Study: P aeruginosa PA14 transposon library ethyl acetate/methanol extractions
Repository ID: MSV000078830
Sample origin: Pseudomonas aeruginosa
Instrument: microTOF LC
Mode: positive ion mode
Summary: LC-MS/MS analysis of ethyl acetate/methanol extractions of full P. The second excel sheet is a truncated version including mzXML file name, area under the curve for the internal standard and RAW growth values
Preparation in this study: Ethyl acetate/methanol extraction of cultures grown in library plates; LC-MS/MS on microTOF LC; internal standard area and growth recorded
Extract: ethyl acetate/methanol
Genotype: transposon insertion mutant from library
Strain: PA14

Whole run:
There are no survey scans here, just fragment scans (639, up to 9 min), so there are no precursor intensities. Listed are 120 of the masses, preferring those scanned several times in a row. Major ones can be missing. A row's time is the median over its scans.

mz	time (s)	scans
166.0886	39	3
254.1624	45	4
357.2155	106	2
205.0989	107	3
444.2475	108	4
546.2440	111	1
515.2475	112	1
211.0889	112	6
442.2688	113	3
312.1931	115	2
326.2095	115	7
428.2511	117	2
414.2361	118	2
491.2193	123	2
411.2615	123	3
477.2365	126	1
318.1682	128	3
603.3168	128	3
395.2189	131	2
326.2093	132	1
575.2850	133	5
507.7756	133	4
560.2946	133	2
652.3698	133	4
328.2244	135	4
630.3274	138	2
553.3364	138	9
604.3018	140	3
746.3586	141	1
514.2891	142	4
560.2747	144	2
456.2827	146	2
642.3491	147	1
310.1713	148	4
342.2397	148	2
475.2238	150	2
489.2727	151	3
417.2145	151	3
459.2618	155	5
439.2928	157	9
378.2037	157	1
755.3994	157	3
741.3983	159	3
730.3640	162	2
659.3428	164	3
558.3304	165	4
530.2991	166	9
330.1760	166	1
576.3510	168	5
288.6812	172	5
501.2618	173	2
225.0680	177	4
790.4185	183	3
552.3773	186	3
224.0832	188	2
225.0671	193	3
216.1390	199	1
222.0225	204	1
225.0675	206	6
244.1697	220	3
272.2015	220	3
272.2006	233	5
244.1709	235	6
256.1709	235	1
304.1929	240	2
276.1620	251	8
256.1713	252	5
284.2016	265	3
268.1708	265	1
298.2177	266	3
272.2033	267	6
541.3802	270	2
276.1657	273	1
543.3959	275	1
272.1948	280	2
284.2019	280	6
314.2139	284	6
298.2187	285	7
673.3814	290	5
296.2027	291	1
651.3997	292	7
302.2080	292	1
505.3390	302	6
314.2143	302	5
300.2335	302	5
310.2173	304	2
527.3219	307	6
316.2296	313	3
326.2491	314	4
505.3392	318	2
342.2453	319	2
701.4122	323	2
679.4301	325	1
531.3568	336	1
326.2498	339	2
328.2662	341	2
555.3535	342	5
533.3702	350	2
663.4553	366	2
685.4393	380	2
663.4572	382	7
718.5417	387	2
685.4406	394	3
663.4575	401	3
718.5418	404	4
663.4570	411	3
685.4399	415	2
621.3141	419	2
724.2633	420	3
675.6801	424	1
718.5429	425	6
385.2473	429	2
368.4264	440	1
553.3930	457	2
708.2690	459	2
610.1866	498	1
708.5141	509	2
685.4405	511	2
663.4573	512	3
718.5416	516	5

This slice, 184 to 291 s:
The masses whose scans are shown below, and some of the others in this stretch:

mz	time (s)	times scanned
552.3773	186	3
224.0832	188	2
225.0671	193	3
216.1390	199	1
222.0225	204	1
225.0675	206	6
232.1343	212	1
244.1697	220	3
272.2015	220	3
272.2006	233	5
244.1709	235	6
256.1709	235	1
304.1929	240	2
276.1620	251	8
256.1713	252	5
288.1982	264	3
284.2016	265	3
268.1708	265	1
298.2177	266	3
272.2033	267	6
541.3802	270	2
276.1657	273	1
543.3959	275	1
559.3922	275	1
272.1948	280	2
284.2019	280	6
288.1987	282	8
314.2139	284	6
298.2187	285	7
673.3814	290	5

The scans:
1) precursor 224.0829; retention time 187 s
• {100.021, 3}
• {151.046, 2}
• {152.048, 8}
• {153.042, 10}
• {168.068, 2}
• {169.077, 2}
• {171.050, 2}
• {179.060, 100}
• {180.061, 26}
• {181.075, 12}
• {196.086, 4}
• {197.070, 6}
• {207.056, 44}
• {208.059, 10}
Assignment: C13H10N3O+; most likely C13H9N3O as [M+H]+. No structure assigned. (p = 0.91).
Possible structures for C13H9N3O [M+H]+ (probability): 0.45 phenazine-1-carboxamide, NC(=O)c1cccc2nc3ccccc3nc12 | 0.55 not listed
Assigned peaks: 152.048 C11H6N+ | 179.060 C12H7N2+ | 181.075 C12H9N2+ | 197.070 C12H9N2O+ | 207.056 C13H7N2O+

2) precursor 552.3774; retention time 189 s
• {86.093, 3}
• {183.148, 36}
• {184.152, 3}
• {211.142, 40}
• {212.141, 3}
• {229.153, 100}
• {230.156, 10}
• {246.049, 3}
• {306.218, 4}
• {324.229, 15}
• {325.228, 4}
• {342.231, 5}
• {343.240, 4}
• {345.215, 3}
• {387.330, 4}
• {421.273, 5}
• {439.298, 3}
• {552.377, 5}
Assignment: C28H50N5O6+; most likely C28H49N5O6 as [M+H]+. No structure assigned. (p = 0.95).
Possible structures for C28H49N5O6 [M+H]+ (probability): 0.33 CC(C)CC(N)C(=O)N1CCCC1C(=O)NC(CC(C)C)C(=O)N1CCCC1C(=O)NC(CC(C)C)C(=O)O | 0.10 CCC(C)C(N)C(=O)N1CCCC1C(=O)NC(C(=O)N1CCCC1C(=O)NC(C(=O)O)C(C)CC)C(C)CC (in silico) | 0.57 not listed
Assigned peaks: 229.153 C11H21N2O3+ | 306.218 C17H28N3O2+ | 324.229 C17H30N3O3+ | 552.377 C28H50N5O6+ (precursor)

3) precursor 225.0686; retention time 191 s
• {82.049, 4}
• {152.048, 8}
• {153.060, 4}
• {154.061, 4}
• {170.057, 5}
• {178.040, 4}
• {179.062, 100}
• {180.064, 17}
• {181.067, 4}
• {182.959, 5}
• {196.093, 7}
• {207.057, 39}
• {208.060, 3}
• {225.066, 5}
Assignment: Best structure, with high confidence: phenazine-1-carboxylic acid, O=C(O)c1cccc2nc3ccccc3nc12 (C13H8N2O2, [M+H]+). (p = 0.94). Class: Diazanaphthalenes.
Possible structures for C13H8N2O2 [M+H]+ (probability): 0.94 phenazine-1-carboxylic acid, O=C(O)c1cccc2nc3ccccc3nc12 | 0.06 not listed
Assigned peaks: 152.048 C11H6N+ | 179.062 C12H7N2+ | 207.057 C13H7N2O+ | 225.066 C13H9N2O2+ (precursor)

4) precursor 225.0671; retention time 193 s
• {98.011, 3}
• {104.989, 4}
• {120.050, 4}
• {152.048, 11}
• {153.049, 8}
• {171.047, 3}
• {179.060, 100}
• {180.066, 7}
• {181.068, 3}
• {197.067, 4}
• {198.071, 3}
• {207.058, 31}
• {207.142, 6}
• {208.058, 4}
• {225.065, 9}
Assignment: Best structure, with high confidence: phenazine-1-carboxylic acid, O=C(O)c1cccc2nc3ccccc3nc12 (C13H8N2O2, [M+H]+). (p = 0.96).
Possible structures for C13H8N2O2 [M+H]+ (probability): 0.96 phenazine-1-carboxylic acid, O=C(O)c1cccc2nc3ccccc3nc12 | 0.04 not listed
Assigned peaks: 152.048 C11H6N+ | 179.060 C12H7N2+ | 225.065 C13H9N2O2+ (precursor)

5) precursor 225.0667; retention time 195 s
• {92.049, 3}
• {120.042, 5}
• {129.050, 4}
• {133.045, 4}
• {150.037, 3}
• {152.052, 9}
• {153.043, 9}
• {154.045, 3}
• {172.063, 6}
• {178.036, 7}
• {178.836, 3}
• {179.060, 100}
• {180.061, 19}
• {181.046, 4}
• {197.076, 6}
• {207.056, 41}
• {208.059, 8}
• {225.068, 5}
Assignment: Best structure, with high confidence: phenazine-1-carboxylic acid, O=C(O)c1cccc2nc3ccccc3nc12 (C13H8N2O2, [M+H]+). (p = 0.93). Class: Diazanaphthalenes.
Possible structures for C13H8N2O2 [M+H]+ (probability): 0.93 phenazine-1-carboxylic acid, O=C(O)c1cccc2nc3ccccc3nc12 | 0.07 not listed
Assigned peaks: 179.060 C12H7N2+ | 207.056 C13H7N2O+ | 225.068 C13H9N2O2+ (precursor)

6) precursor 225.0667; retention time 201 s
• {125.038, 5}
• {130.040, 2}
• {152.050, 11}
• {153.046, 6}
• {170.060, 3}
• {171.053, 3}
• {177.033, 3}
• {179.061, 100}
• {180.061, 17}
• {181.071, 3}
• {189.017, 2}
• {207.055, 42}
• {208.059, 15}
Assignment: Best structure, with high confidence: phenazine-1-carboxylic acid, O=C(O)c1cccc2nc3ccccc3nc12 (C13H8N2O2, [M+H]+). (p = 0.95).
Possible structures for C13H8N2O2 [M+H]+ (probability): 0.95 phenazine-1-carboxylic acid, O=C(O)c1cccc2nc3ccccc3nc12 | 0.05 not listed
Assigned peaks: 152.050 C11H6N+ | 179.061 C12H7N2+ | 207.055 C13H7N2O+

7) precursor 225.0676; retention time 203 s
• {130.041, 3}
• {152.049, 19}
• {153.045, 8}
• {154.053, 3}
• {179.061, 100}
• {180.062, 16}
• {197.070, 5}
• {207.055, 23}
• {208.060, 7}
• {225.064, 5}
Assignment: Best structure, with high confidence: phenazine-1-carboxylic acid, O=C(O)c1cccc2nc3ccccc3nc12 (C13H8N2O2, [M+H]+). (p = 0.97). Class: Diazanaphthalenes.
Possible structures for C13H8N2O2 [M+H]+ (probability): 0.97 phenazine-1-carboxylic acid, O=C(O)c1cccc2nc3ccccc3nc12 | 0.03 not listed
Assigned peaks: 152.049 C11H6N+ | 179.061 C12H7N2+ | 197.070 C12H9N2O+ | 207.055 C13H7N2O+ | 225.064 C13H9N2O2+ (precursor)

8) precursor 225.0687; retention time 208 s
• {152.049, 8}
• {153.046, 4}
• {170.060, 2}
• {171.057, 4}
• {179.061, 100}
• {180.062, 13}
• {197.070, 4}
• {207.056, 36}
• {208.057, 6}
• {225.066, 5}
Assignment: Best structure, with high confidence: phenazine-1-carboxylic acid, O=C(O)c1cccc2nc3ccccc3nc12 (C13H8N2O2, [M+H]+). (p = 0.96).
Possible structures for C13H8N2O2 [M+H]+ (probability): 0.96 phenazine-1-carboxylic acid, O=C(O)c1cccc2nc3ccccc3nc12 | 0.04 not listed
Assigned peaks: 152.049 C11H6N+ | 179.061 C12H7N2+ | 197.070 C12H9N2O+ | 207.056 C13H7N2O+ | 225.066 C13H9N2O2+ (precursor)

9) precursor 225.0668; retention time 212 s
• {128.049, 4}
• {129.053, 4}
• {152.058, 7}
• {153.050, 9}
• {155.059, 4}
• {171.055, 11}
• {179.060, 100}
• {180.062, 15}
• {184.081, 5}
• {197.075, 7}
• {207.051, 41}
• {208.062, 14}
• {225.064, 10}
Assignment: Best structure, with high confidence: phenazine-1-carboxylic acid, O=C(O)c1cccc2nc3ccccc3nc12 (C13H8N2O2, [M+H]+). (p = 0.94).
Possible structures for C13H8N2O2 [M+H]+ (probability): 0.94 phenazine-1-carboxylic acid, O=C(O)c1cccc2nc3ccccc3nc12 | 0.06 not listed
Assigned peaks: 128.049 C9H6N+ | 171.055 C10H7N2O+ | 179.060 C12H7N2+ | 225.064 C13H9N2O2+ (precursor)

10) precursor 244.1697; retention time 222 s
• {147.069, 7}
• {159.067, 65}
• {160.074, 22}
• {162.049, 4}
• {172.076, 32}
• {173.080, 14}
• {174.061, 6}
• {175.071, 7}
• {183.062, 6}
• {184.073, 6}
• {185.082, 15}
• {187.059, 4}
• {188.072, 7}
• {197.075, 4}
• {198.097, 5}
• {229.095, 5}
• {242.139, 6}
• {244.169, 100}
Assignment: Best structure, with high confidence: HHQ, CCCCCCCc1cc(=O)c2ccccc2[nH]1 (C16H21NO, [M+H]+). (p = 0.90). Class: Quinolines and derivatives.
Possible structures for C16H21NO [M+H]+ (probability): 0.90 HHQ, CCCCCCCc1cc(=O)c2ccccc2[nH]1 | 0.10 not listed
Assigned peaks: 172.076 C11H10NO+ from *CCc1cc(=O)c2ccccc2[nH]1 | 244.169 C16H22NO+ (precursor)

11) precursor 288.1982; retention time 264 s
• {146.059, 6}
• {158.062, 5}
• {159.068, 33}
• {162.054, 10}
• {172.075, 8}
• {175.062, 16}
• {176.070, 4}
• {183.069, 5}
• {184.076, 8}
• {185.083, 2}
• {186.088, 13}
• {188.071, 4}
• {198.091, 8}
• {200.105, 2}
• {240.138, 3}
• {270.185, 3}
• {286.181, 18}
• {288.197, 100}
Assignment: Composition C18H26NO2+; not identified further. (p = 1.00).
Assigned peaks: 146.059 C9H8NO+ | 162.054 C9H8NO2+ | 172.075 C11H10NO+ | 176.070 C10H10NO2+ | 188.071 C11H10NO2+ | 200.105 C13H14NO+ | 240.138 C16H18NO+ | 270.185 C18H24NO+ | 288.197 C18H26NO2+ (precursor)

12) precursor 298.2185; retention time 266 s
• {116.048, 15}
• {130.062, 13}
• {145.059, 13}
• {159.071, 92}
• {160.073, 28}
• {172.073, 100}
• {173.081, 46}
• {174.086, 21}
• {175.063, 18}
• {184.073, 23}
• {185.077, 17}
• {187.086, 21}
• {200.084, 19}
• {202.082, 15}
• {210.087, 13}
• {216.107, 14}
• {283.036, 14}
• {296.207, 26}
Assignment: Tentative composition C20H28NO+. A better scan would help confirm this. Much of the strong signal is not assigned to this ion.

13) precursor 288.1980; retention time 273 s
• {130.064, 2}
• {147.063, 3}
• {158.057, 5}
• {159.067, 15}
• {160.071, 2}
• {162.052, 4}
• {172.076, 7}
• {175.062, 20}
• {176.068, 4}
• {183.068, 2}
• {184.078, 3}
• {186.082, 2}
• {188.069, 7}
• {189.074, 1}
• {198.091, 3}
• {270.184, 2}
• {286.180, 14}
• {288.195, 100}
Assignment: Composition C18H26NO2+; not identified further. (p = 1.00).
Assigned peaks: 130.064 C9H8N+ | 172.076 C11H10NO+ | 188.069 C11H10NO2+ | 270.184 C18H24NO+ | 288.195 C18H26NO2+ (precursor)

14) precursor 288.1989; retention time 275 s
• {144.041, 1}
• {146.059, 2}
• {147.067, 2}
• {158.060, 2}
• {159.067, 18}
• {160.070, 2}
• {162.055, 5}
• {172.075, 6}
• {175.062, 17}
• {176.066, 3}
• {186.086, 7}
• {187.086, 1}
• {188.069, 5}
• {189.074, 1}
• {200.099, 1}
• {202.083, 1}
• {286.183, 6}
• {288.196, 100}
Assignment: Composition C18H26NO2+; not identified further. A better scan would help confirm this. (p = 0.97).
Assigned peaks: 146.059 C9H8NO+ | 158.060 C10H8NO+ | 162.055 C9H8NO2+ | 172.075 C11H10NO+ | 188.069 C11H10NO2+ | 288.196 C18H26NO2+ (precursor)

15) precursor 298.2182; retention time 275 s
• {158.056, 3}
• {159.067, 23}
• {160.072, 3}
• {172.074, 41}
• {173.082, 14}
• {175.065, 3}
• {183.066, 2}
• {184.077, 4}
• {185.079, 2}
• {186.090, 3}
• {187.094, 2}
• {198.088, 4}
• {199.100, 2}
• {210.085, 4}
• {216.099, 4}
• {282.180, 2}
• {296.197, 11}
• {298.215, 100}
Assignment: Tentatively CCCCCCCCC=CCc1cc(=O)c2ccccc2[nH]1 or a related isomer (C20H27NO, [M+H]+). (p = 0.50).
Assigned peaks: 172.074 C11H10NO+ | 184.077 C12H10NO+ | 186.090 C12H12NO+ | 298.215 C20H28NO+ (precursor)

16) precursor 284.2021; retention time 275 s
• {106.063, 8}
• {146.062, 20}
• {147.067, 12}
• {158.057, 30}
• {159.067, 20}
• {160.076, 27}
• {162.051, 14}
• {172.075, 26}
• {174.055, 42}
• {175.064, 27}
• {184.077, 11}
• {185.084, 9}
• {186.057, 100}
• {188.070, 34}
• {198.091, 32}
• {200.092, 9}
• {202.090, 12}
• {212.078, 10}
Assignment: Likely calcium adduct ion: CaC13H30N3O+. (p = 0.51)

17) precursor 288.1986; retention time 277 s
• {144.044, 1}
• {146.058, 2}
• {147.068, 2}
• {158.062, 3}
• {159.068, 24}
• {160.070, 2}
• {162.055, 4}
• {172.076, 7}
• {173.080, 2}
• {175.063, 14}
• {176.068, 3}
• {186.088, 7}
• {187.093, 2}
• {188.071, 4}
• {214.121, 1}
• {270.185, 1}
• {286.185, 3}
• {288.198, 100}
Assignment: Composition C18H26NO2+; not identified further. (p = 1.00).
Assigned peaks: 144.044 C9H6NO+ | 146.058 C9H8NO+ | 158.062 C10H8NO+ | 162.055 C9H8NO2+ | 172.076 C11H10NO+ | 188.071 C11H10NO2+ | 214.121 C14H16NO+ | 270.185 C18H24NO+ | 288.198 C18H26NO2+ (precursor)

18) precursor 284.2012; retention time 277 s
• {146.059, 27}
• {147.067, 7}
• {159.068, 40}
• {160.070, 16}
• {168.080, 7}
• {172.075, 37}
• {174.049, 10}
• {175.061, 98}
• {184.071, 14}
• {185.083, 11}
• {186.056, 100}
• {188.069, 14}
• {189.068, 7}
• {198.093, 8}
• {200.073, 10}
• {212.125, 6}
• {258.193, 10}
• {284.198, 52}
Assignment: Likely calcium adduct ion: CaC13H30N3O+. (p = 0.91)

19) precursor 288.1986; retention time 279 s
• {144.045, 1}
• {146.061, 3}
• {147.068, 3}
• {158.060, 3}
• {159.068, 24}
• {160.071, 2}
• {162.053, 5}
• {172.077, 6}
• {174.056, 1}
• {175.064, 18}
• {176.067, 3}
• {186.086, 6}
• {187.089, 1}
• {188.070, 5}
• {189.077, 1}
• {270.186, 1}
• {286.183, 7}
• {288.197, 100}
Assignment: Composition C18H26NO2+; not identified further. (p = 1.00).
Assigned peaks: 144.045 C9H6NO+ | 146.061 C9H8NO+ | 158.060 C10H8NO+ | 162.053 C9H8NO2+ | 172.077 C11H10NO+ | 174.056 C10H8NO2+ | 188.070 C11H10NO2+ | 270.186 C18H24NO+ | 288.197 C18H26NO2+ (precursor)

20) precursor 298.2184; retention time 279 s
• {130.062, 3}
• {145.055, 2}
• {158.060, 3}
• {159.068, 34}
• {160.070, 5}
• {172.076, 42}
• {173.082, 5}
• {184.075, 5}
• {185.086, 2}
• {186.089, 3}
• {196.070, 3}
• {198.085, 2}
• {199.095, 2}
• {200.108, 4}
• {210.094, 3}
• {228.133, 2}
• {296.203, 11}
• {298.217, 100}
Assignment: Tentatively CCCCCCCCC=CCc1cc(=O)c2ccccc2[nH]1 or a related isomer (C20H27NO, [M+H]+). (p = 0.51). Class: Quinolines and derivatives.
Assigned peaks: 158.060 C10H8NO+ | 172.076 C11H10NO+ | 184.075 C12H10NO+ | 200.108 C13H14NO+ | 298.217 C20H28NO+ (precursor)

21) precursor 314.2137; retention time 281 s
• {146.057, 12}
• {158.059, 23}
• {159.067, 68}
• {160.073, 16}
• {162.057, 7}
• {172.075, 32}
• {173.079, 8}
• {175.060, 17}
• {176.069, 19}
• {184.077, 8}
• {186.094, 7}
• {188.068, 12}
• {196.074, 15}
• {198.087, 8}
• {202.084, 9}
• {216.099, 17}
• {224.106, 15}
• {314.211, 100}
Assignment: C20H28NO2+; most likely C20H27NO2 as [M+H]+. No structure assigned. (p = 0.89).
Assigned peaks: 158.059 C10H8NO+ | 162.057 C9H8NO2+ | 172.075 C11H10NO+ | 176.069 C10H10NO2+ | 184.077 C12H10NO+ | 202.084 C12H12NO2+ | 314.211 C20H28NO2+ (precursor)

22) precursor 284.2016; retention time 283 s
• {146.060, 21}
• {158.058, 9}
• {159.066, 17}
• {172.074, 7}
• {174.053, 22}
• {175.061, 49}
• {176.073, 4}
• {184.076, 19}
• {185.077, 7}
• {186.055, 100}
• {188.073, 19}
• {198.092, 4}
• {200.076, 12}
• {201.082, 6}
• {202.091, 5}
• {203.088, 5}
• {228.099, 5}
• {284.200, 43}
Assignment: Likely calcium adduct ion: CaC13H30N3O+. (p = 0.91)

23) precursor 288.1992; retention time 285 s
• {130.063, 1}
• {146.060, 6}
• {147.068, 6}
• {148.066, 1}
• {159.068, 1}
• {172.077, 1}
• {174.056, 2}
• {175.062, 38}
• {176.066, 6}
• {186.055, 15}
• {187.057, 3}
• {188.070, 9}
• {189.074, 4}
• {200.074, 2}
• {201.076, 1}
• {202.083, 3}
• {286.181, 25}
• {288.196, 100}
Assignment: Likely calcium adduct ion: CaC17H30N+. (p = 0.56)

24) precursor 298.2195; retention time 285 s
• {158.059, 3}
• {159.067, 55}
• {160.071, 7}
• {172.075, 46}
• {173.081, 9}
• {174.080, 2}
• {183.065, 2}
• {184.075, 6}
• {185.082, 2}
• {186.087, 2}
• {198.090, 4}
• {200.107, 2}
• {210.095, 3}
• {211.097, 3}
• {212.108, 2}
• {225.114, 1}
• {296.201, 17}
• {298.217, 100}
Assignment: Tentatively CCCCCCCCC=CCc1cc(=O)c2ccccc2[nH]1 or a related isomer (C20H27NO, [M+H]+). (p = 0.51).
Assigned peaks: 158.059 C10H8NO+ | 172.075 C11H10NO+ | 184.075 C12H10NO+ | 198.090 C13H12NO+ | 200.107 C13H14NO+ | 298.217 C20H28NO+ (precursor)

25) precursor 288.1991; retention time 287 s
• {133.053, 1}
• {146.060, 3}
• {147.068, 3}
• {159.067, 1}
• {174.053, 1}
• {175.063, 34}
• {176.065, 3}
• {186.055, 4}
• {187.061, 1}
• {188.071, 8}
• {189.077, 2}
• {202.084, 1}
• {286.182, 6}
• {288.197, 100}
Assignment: Likely magnesium adduct ion: MgC14H29N2ONa+. (p = 0.58)

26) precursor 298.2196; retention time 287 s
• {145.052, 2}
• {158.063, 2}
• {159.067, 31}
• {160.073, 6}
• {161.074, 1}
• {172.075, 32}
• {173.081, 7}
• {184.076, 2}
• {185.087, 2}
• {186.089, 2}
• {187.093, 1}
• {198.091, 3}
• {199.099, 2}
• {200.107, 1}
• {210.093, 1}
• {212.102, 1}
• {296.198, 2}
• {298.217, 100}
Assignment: Tentatively CCCCCCCCC=CCc1cc(=O)c2ccccc2[nH]1 or a related isomer (C20H27NO, [M+H]+). (p = 0.53). Class: Quinolines and derivatives.
Assigned peaks: 172.075 C11H10NO+ | 184.076 C12H10NO+ | 186.089 C12H12NO+ | 198.091 C13H12NO+ | 298.217 C20H28NO+ (precursor)

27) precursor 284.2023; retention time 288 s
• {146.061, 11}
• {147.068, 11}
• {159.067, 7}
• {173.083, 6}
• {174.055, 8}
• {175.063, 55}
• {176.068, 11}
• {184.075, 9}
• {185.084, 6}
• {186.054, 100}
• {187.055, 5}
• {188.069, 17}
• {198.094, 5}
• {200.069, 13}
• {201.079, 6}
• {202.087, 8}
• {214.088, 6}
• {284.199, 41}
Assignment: Tentative composition C19H26NO+. A better scan would help confirm this. Much of the strong signal is not assigned to this ion.

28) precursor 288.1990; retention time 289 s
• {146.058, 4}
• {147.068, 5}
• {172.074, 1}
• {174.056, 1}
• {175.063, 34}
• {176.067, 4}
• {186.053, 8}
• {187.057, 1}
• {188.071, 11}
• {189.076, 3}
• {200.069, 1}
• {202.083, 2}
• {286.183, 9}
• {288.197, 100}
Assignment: Likely magnesium adduct ion: MgC14H29N2ONa+. (p = 0.58)

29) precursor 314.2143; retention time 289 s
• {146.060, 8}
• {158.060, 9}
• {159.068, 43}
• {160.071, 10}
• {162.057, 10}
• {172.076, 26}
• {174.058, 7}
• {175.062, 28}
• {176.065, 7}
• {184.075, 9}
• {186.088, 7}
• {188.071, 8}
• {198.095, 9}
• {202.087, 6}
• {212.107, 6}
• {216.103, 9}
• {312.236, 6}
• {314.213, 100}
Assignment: C20H28NO2+; most likely C20H27NO2 as [M+H]+. No structure assigned. (p = 0.91).
Assigned peaks: 146.060 C9H8NO+ | 158.060 C10H8NO+ | 172.076 C11H10NO+ | 184.075 C12H10NO+ | 188.071 C11H10NO2+ | 202.087 C12H12NO2+ | 212.107 C14H14NO+ | 216.103 C13H14NO2+ | 314.213 C20H28NO2+ (precursor)

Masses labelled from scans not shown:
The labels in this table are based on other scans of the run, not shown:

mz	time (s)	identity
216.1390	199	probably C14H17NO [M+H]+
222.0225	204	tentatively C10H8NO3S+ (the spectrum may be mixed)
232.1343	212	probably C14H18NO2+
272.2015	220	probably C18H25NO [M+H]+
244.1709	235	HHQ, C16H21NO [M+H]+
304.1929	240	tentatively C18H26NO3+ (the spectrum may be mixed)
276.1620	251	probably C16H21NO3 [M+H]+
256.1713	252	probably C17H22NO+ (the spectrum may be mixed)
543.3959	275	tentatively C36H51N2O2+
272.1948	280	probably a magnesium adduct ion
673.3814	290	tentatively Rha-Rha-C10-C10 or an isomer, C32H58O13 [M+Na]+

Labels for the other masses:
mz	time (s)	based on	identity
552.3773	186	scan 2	probably C28H49N5O6 [M+H]+
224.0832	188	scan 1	probably C13H9N3O [M+H]+
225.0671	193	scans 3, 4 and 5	phenazine-1-carboxylic acid, C13H8N2O2 [M+H]+
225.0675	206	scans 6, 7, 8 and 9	phenazine-1-carboxylic acid, C13H8N2O2 [M+H]+
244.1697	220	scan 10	HHQ, C16H21NO [M+H]+
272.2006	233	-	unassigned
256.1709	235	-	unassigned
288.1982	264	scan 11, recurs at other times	C18H26NO2+ (perhaps background, or a peak's tail)
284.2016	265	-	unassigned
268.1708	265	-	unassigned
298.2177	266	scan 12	tentatively C20H28NO+ (the spectrum may be mixed)
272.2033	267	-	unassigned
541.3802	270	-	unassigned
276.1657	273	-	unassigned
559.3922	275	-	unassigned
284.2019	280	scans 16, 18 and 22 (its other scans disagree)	probably a calcium adduct ion
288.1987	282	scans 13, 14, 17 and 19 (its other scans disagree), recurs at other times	C18H26NO2+ (perhaps background, or a peak's tail)
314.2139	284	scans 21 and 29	probably C20H27NO2 [M+H]+
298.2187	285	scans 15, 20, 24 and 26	tentatively CCCCCCCCC=CCc1cc(=O)c2ccccc2[nH]1 or an isomer, C20H27NO [M+H]+